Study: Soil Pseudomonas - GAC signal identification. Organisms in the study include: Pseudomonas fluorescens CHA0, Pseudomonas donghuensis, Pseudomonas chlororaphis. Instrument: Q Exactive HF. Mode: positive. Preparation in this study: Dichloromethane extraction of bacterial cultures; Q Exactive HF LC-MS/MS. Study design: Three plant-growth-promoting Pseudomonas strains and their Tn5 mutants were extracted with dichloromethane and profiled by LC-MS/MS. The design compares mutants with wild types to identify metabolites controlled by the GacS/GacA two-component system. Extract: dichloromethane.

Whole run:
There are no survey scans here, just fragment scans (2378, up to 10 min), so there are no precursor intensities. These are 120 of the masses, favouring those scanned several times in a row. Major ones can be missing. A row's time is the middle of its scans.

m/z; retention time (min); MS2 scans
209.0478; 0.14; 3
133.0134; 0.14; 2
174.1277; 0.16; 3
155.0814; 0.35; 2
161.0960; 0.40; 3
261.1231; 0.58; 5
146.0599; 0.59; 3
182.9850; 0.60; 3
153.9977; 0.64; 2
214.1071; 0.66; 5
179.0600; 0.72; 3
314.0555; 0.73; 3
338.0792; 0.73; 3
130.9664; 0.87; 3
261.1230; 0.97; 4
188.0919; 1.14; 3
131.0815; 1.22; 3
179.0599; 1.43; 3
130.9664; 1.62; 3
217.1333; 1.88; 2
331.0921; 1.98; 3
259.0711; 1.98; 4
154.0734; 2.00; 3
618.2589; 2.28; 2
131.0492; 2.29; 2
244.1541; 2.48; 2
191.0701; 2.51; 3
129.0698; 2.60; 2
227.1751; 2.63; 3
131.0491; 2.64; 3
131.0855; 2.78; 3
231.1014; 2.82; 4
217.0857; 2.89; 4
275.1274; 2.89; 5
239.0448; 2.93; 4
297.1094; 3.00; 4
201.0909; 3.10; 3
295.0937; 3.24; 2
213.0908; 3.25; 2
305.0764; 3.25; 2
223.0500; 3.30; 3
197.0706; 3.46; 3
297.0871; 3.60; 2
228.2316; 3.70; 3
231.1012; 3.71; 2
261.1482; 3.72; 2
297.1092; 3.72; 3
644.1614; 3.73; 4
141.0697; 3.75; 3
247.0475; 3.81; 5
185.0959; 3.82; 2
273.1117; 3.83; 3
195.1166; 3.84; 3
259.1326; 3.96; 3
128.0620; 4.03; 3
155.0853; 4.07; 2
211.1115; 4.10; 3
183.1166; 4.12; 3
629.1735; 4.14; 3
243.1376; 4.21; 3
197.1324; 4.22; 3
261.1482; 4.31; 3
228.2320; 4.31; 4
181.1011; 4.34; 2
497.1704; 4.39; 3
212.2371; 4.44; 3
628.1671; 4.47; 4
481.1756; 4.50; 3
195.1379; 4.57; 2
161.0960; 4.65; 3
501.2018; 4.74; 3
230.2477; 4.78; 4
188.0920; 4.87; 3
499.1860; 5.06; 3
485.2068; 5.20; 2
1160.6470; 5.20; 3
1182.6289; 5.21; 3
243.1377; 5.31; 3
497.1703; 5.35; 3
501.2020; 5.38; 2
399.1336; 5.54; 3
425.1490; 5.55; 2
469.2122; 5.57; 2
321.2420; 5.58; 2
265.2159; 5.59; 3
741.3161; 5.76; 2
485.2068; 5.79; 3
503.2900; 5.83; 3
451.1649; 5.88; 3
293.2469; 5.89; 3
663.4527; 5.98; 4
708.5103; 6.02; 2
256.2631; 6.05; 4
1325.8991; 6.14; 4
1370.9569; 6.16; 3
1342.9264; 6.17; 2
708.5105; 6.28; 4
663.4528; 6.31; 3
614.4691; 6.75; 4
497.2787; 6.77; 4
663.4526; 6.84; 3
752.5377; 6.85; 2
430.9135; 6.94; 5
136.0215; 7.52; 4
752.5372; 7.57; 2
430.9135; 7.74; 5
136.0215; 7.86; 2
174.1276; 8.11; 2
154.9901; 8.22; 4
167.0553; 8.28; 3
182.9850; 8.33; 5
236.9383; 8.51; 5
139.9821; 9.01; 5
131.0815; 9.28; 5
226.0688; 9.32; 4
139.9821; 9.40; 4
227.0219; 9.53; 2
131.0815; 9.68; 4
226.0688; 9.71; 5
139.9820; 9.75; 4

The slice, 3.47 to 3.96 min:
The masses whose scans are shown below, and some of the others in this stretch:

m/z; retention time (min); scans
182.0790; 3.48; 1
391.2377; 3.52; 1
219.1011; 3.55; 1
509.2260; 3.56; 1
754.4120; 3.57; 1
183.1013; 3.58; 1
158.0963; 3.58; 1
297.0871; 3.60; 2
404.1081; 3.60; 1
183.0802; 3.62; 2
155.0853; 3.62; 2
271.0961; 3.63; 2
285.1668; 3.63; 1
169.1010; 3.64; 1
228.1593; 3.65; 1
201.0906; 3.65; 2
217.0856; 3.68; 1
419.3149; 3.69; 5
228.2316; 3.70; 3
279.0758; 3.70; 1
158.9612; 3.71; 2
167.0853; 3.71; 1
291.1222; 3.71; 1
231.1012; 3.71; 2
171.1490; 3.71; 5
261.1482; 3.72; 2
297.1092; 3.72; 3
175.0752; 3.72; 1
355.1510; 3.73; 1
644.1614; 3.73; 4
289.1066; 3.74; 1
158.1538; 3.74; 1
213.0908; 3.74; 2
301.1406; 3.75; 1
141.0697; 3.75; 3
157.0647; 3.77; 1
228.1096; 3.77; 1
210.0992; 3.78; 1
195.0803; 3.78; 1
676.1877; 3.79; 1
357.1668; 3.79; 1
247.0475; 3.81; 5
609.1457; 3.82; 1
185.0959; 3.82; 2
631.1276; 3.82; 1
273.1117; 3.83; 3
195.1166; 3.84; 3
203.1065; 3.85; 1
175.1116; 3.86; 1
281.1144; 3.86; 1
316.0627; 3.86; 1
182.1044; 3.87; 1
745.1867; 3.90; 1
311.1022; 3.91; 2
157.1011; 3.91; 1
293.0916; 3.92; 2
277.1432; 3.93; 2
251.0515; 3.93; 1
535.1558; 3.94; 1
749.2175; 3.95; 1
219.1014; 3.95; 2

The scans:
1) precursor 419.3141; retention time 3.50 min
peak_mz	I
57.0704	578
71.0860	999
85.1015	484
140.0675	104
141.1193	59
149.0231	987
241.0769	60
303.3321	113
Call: Likely formula C26H42O4 ([M+H]+, ion C26H43O4+). (p = 0.97).
Peaks: 57.0704 C4H9+ | 71.0860 C5H11+ | 85.1015 C6H13+ | 149.0231 C8H5O3+

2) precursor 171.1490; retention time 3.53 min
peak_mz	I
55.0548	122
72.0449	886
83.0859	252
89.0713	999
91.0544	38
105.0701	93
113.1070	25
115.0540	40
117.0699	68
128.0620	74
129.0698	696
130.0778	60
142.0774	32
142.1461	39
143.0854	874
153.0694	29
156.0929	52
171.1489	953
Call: Likely formula C9H18N2O ([M+H]+, ion C9H19N2O+). (p = 0.85).
Peaks: 55.0548 C4H7+ | 72.0449 C3H6NO+ (C6H13N lost) | 83.0859 C6H11+ (C3H8N2O lost) | 89.0713 C3H9N2O+ (C6H10 lost) | 171.1489 C9H19N2O+ (precursor)
Possible structures for C9H18N2O [M+H]+ (probability): 3-Cyclohexyl-1,1-dimethylurea, CN(C)C(=O)NC1CCCCC1 (0.27) | other (0.73)

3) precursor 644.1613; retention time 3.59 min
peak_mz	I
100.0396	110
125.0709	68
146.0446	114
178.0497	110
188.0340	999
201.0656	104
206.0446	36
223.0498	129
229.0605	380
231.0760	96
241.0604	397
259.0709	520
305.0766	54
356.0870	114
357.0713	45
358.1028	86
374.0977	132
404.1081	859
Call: By mass alone: 146.0446 C5H8NO4+, 125.0709 C6H9N2O+, 100.0396 C4H6NO2+.

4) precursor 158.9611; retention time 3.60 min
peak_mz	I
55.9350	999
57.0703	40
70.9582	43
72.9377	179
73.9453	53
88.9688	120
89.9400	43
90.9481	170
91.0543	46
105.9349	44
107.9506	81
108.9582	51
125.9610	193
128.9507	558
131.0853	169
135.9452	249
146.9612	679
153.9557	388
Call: Reads as inorganic or metal-containing ion. (p = 0.80)

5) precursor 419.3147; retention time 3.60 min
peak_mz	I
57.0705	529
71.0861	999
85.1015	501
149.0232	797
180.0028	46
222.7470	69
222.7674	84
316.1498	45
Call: Likely formula C26H42O4 ([M+H]+, ion C26H43O4+). (p = 0.97).
Peaks: 57.0705 C4H9+ | 71.0861 C5H11+ | 85.1015 C6H13+ | 149.0232 C8H5O3+

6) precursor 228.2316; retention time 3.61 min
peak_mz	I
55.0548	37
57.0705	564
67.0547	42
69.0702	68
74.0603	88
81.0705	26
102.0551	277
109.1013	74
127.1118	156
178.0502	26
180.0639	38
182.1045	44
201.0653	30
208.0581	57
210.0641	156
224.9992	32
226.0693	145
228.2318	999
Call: Best ion formula, uncertain: C14H30NO+. This scan alone may not settle the call. (p = 0.85).
Peaks: 55.0548 C4H7+ | 57.0705 C4H9+ | 67.0547 C5H7+ | 69.0702 C5H9+ | 74.0603 C3H8NO+ | 81.0705 C6H9+ | 109.1013 C8H13+ | 127.1118 C8H15O+ | 228.2318 C14H30NO+ (precursor)
Possible structures for C14H29NO [M+H]+ (probability): Tetradecanamide, CCCCCCCCCCCCCC(N)=O (0.11) | other (0.89)

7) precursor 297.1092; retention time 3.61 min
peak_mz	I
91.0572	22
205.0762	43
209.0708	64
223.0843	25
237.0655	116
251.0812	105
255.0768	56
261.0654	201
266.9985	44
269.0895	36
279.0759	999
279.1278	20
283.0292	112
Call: Composition C16H18NaO4+; not identified further. Another ion of the same compound would help confirm this. Much of the strong signal is not assigned to this ion.

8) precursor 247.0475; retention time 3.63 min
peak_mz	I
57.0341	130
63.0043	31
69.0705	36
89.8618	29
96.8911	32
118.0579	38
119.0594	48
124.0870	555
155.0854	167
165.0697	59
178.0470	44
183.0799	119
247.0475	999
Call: Best ion formula, uncertain: C13H8N2NaO2+. Another ion of the same compound would help confirm this.

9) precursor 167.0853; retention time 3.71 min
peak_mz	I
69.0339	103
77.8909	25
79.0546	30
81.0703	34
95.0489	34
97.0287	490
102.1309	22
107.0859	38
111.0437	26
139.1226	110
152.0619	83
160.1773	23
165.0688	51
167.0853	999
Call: Composition C13H11+; not identified further. May be an in-source fragment.

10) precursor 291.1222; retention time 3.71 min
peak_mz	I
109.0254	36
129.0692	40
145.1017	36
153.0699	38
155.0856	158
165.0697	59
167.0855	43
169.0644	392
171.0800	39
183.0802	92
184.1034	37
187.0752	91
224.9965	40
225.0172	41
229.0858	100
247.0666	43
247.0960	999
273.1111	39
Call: Best ion formula, uncertain: C16H19O5+. (p = 0.82).
Peaks: 129.0692 C10H9+ | 155.0856 C12H11+ | 165.0697 C13H9+ | 167.0855 C13H11+ | 169.0644 C12H9O+ | 183.0802 C13H11O+ | 187.0752 C12H11O2+ | 229.0858 C14H13O3+ (C2H6O2 lost) | 247.0960 C14H15O4+ (C2H4O lost)

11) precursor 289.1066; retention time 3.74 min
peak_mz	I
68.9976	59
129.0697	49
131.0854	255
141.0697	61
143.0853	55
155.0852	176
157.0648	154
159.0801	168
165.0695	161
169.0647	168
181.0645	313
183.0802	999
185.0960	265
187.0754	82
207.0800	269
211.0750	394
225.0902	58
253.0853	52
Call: Likely formula C16H16O5 ([M+H]+, ion C16H17O5+). (p = 0.83).
Peaks: 68.9976 C3HO2+ | 129.0697 C10H9+ | 131.0854 C10H11+ | 141.0697 C11H9+ | 143.0853 C11H11+ | 155.0852 C12H11+ | 157.0648 C11H9O+ | 159.0801 C11H11O+ | 165.0695 C13H9+ | 169.0647 C12H9O+ | 181.0645 C13H9O+ | 183.0802 C13H11O+ | 185.0960 C13H13O+ | 187.0754 C12H11O2+ | 207.0800 C15H11O+ | 211.0750 C14H11O2+ (C2H6O3 lost) | 253.0853 C16H13O3+ (2 H2O lost)

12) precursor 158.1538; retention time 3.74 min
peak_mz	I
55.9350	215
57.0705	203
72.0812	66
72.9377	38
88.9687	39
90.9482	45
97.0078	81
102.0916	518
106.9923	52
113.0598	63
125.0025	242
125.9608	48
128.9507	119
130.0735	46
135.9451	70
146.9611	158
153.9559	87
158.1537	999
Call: Likely formula C9H19NO ([M+H]+, ion C9H20NO+).

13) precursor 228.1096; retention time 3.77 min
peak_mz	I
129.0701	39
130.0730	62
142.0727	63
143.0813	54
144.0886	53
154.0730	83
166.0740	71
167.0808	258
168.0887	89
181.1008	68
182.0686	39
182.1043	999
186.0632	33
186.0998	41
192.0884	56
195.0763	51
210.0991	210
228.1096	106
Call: Likely formula C8H13N5O3 ([M+H]+, ion C8H14N5O3+). (p = 0.89).
Peaks: 143.0813 C6H11N2O2+ (C2H3N3O lost) | 154.0730 C5H8N5O+ (C3H6O2 lost) | 168.0887 C6H10N5O+ (C2H4O2 lost) | 182.1043 C7H12N5O+ (CH2O2 lost) | 192.0884 C8H10N5O+ (2 H2O lost) | 210.0991 C8H12N5O2+ (H2O lost) | 228.1096 C8H14N5O3+ (precursor)

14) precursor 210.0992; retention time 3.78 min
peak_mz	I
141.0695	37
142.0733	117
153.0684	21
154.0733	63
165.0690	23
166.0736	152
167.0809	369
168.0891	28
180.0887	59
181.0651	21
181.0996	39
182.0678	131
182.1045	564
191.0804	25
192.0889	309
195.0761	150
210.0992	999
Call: Elutes with scan 13, and together they fit one molecule, C8H13N5O3, as [M+H]+ there and [M+H-H2O]+ here. The ion is then C8H12N5O2+.
Peaks: 154.0733 C5H8N5O+ (C3H4O lost) | 168.0891 C6H10N5O+ (C2H2O lost) | 180.0887 C7H10N5O+ (CH2O lost) | 182.0678 C6H8N5O2+ (C2H4 lost) | 182.1045 C7H12N5O+ (CO lost) | 192.0889 C8H10N5O+ (H2O lost) | 195.0761 C7H9N5O2+• | 210.0992 C8H12N5O2+ (precursor)

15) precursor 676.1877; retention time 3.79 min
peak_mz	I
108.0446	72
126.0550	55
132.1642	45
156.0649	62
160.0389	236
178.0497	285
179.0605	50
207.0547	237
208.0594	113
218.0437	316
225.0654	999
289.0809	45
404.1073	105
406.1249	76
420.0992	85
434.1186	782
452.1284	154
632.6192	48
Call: By mass alone: 126.0550 C6H8NO2+, 108.0446 C6H6NO+.

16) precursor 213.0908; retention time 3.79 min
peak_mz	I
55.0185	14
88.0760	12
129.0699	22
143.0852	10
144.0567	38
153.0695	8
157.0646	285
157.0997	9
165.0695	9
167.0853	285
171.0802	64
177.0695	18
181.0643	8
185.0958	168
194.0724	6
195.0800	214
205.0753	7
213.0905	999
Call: Composition C14H13O2+; not identified further. (p = 1.00).
Peaks: 55.0185 C3H3O+ | 129.0699 C10H9+ (C4H4O2 lost) | 144.0567 C10H8O+• | 157.0646 C11H9O+ (C3H4O lost) | 167.0853 C13H11+ (CH2O2 lost) | 171.0802 C12H11O+ (C2H2O lost) | 177.0695 C14H9+ (2 H2O lost) | 185.0958 C13H13O+ (CO lost) | 195.0800 C14H11O+ (H2O lost) | 213.0905 C14H13O2+ (precursor)

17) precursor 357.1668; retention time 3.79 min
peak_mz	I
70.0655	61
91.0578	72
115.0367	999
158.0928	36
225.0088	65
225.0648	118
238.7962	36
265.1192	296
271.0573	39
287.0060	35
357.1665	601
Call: Best ion formula, uncertain: C19H26NaO5+. (p = 0.71).
Peaks: 115.0367 C3H8NaO3+ | 265.1192 C16H18NaO2+ (C3H8O3 lost) | 357.1665 C19H26NaO5+ (precursor)

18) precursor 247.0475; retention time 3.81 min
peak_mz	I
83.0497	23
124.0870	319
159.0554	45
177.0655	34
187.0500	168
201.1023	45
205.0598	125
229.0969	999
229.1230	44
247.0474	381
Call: Composition C13H8N2NaO2+; not identified further. Another ion of the same compound would help confirm this. Much of the strong signal is not assigned to this ion.

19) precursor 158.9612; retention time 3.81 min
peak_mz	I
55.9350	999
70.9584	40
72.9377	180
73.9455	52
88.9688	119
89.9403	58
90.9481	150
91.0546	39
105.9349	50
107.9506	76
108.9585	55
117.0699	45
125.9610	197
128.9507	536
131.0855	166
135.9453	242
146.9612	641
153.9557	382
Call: Reads as inorganic or metal-containing ion. (p = 0.80)

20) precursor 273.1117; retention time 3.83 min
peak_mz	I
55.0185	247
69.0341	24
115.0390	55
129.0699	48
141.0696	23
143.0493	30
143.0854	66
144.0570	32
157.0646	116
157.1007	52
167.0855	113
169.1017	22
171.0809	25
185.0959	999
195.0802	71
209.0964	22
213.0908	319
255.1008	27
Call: Composition C16H17O4+; not identified further. (p = 1.00).
Peaks: 55.0185 C3H3O+ | 115.0390 C5H7O3+ | 129.0699 C10H9+ | 143.0854 C11H11+ | 157.0646 C11H9O+ | 157.1007 C12H13+ | 167.0855 C13H11+ | 185.0959 C13H13O+ (C3H4O3 lost) | 195.0802 C14H11O+ (C2H6O3 lost) | 213.0908 C14H13O2+ (C2H4O2 lost)

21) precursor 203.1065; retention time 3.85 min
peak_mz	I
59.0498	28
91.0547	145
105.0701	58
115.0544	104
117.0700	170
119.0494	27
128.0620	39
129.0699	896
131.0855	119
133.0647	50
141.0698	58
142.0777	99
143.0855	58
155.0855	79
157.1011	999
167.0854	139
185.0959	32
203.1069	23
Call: Composition C13H15O2+; not identified further. (p = 1.00).
Peaks: 91.0547 C7H7+ | 105.0701 C8H9+ (C5H6O2 lost) | 115.0544 C9H7+ (C4H8O2 lost) | 117.0700 C9H9+ (C4H6O2 lost) | 129.0699 C10H9+ (C3H6O2 lost) | 131.0855 C10H11+ (C3H4O2 lost) | 133.0647 C9H9O+ (C4H6O lost) | 141.0698 C11H9+ (C2H6O2 lost) | 143.0855 C11H11+ (C2H4O2 lost) | 155.0855 C12H11+ (CH4O2 lost) | 157.1011 C12H13+ (CH2O2 lost) | 167.0854 C13H11+ (2 H2O lost) | 203.1069 C13H15O2+ (precursor)

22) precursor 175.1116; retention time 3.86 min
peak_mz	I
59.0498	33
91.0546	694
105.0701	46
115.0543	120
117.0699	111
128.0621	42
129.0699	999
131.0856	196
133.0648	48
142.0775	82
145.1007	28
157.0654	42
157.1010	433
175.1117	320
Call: Composition C12H15O+; not identified further. (p = 1.00).
Peaks: 91.0546 C7H7+ (C5H8O lost) | 105.0701 C8H9+ (C4H6O lost) | 115.0543 C9H7+ (C3H8O lost) | 117.0699 C9H9+ (C3H6O lost) | 129.0699 C10H9+ (C2H6O lost) | 131.0856 C10H11+ (C2H4O lost) | 133.0648 C9H9O+ (C3H6 lost) | 157.1010 C12H13+ (H2O lost) | 175.1117 C12H15O+ (precursor)

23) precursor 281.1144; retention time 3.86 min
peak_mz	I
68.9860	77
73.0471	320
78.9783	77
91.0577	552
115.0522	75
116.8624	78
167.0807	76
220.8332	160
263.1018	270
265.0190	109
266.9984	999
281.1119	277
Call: Composition C16H18NaO3+; not identified further. Another ion of the same compound would help confirm this. Much of the strong signal is not assigned to this ion.

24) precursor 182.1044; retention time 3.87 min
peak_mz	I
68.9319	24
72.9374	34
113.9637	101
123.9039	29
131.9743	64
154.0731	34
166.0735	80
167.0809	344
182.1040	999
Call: Best ion formula, uncertain: C14H13+. What was isolated is the M+1 isotope of that ion.

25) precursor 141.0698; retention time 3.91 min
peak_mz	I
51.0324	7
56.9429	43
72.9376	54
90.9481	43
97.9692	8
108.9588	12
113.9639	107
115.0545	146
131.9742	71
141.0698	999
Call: Best ion formula, uncertain: C11H9+.

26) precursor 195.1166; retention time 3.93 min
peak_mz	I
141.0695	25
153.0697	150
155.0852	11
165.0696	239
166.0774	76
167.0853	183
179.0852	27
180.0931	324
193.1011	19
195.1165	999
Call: Composition C15H15+; not identified further. (p = 1.00).
Peaks: 141.0695 C11H9+ (C4H6 lost) | 153.0697 C12H9+ (C3H6 lost) | 165.0696 C13H9+ (C2H6 lost) | 166.0774 C13H10+• | 167.0853 C13H11+ (C2H4 lost) | 179.0852 C14H11+ (CH4 lost) | 180.0931 C14H12+• | 195.1165 C15H15+ (precursor)

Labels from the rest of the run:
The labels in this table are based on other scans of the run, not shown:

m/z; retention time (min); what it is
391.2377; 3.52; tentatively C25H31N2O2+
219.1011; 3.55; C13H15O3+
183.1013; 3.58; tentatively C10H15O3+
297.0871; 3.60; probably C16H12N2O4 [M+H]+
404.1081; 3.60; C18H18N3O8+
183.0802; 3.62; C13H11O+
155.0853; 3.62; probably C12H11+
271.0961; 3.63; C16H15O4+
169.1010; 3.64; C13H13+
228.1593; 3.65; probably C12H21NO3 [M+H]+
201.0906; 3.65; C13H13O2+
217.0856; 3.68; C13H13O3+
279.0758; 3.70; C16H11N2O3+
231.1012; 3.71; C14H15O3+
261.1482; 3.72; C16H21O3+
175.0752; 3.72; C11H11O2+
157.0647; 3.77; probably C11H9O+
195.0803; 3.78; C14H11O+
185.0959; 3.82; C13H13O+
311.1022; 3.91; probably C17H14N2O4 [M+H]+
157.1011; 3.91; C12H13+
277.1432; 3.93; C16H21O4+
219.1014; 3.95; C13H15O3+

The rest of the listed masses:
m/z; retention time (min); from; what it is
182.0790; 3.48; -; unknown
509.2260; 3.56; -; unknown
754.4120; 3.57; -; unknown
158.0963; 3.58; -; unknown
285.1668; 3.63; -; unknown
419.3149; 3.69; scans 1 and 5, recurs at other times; probably C26H42O4 [M+H]+ (perhaps background, or a peak's tail)
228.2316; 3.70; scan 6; tentatively C14H30NO+
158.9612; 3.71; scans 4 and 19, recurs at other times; probably an inorganic or metal-containing ion (perhaps background, or a peak's tail)
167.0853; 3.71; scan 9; probably C13H11+
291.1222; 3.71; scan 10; tentatively C16H19O5+
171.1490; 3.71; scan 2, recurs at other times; probably C9H18N2O [M+H]+ (perhaps background, or a peak's tail)
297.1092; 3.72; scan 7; probably C16H18NaO4+ (the spectrum may be mixed)
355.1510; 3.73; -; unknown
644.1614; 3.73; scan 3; unknown
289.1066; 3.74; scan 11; probably C16H16O5 [M+H]+
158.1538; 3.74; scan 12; probably C9H19NO [M+H]+
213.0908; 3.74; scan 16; C14H13O2+
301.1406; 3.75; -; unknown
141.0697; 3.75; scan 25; tentatively C11H9+
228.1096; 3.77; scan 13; probably C8H13N5O3 [M+H]+
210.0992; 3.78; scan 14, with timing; probably [M+H-H2O]+ of the molecule that gives 228.1096 (C8H13N5O3)
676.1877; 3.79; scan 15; unknown
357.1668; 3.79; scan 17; tentatively C19H26NaO5+
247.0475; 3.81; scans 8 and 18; tentatively C13H8N2NaO2+
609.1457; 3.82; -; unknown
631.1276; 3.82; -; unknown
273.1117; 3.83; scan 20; C16H17O4+
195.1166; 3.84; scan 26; C15H15+
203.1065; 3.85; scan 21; C13H15O2+
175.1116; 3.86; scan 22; C12H15O+
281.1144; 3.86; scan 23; probably C16H18NaO3+ (the spectrum may be mixed)
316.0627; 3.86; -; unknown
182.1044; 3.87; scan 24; perhaps an isotope peak of C14H13+
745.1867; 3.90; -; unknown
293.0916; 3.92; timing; probably [M+H-H2O]+ of the molecule that gives 311.1022 (C17H14N2O4)
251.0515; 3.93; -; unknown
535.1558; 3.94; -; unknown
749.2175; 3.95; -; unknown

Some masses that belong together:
- At 3.77 min, 2 masses probably come from one molecule, C8H13N5O3: 228.1096 [M+H]+ and 210.0992 [M+H-H2O]+.
- At 3.91 min, 2 masses probably come from one molecule, C17H14N2O4: 311.1022 [M+H]+ and 293.0916 [M+H-H2O]+.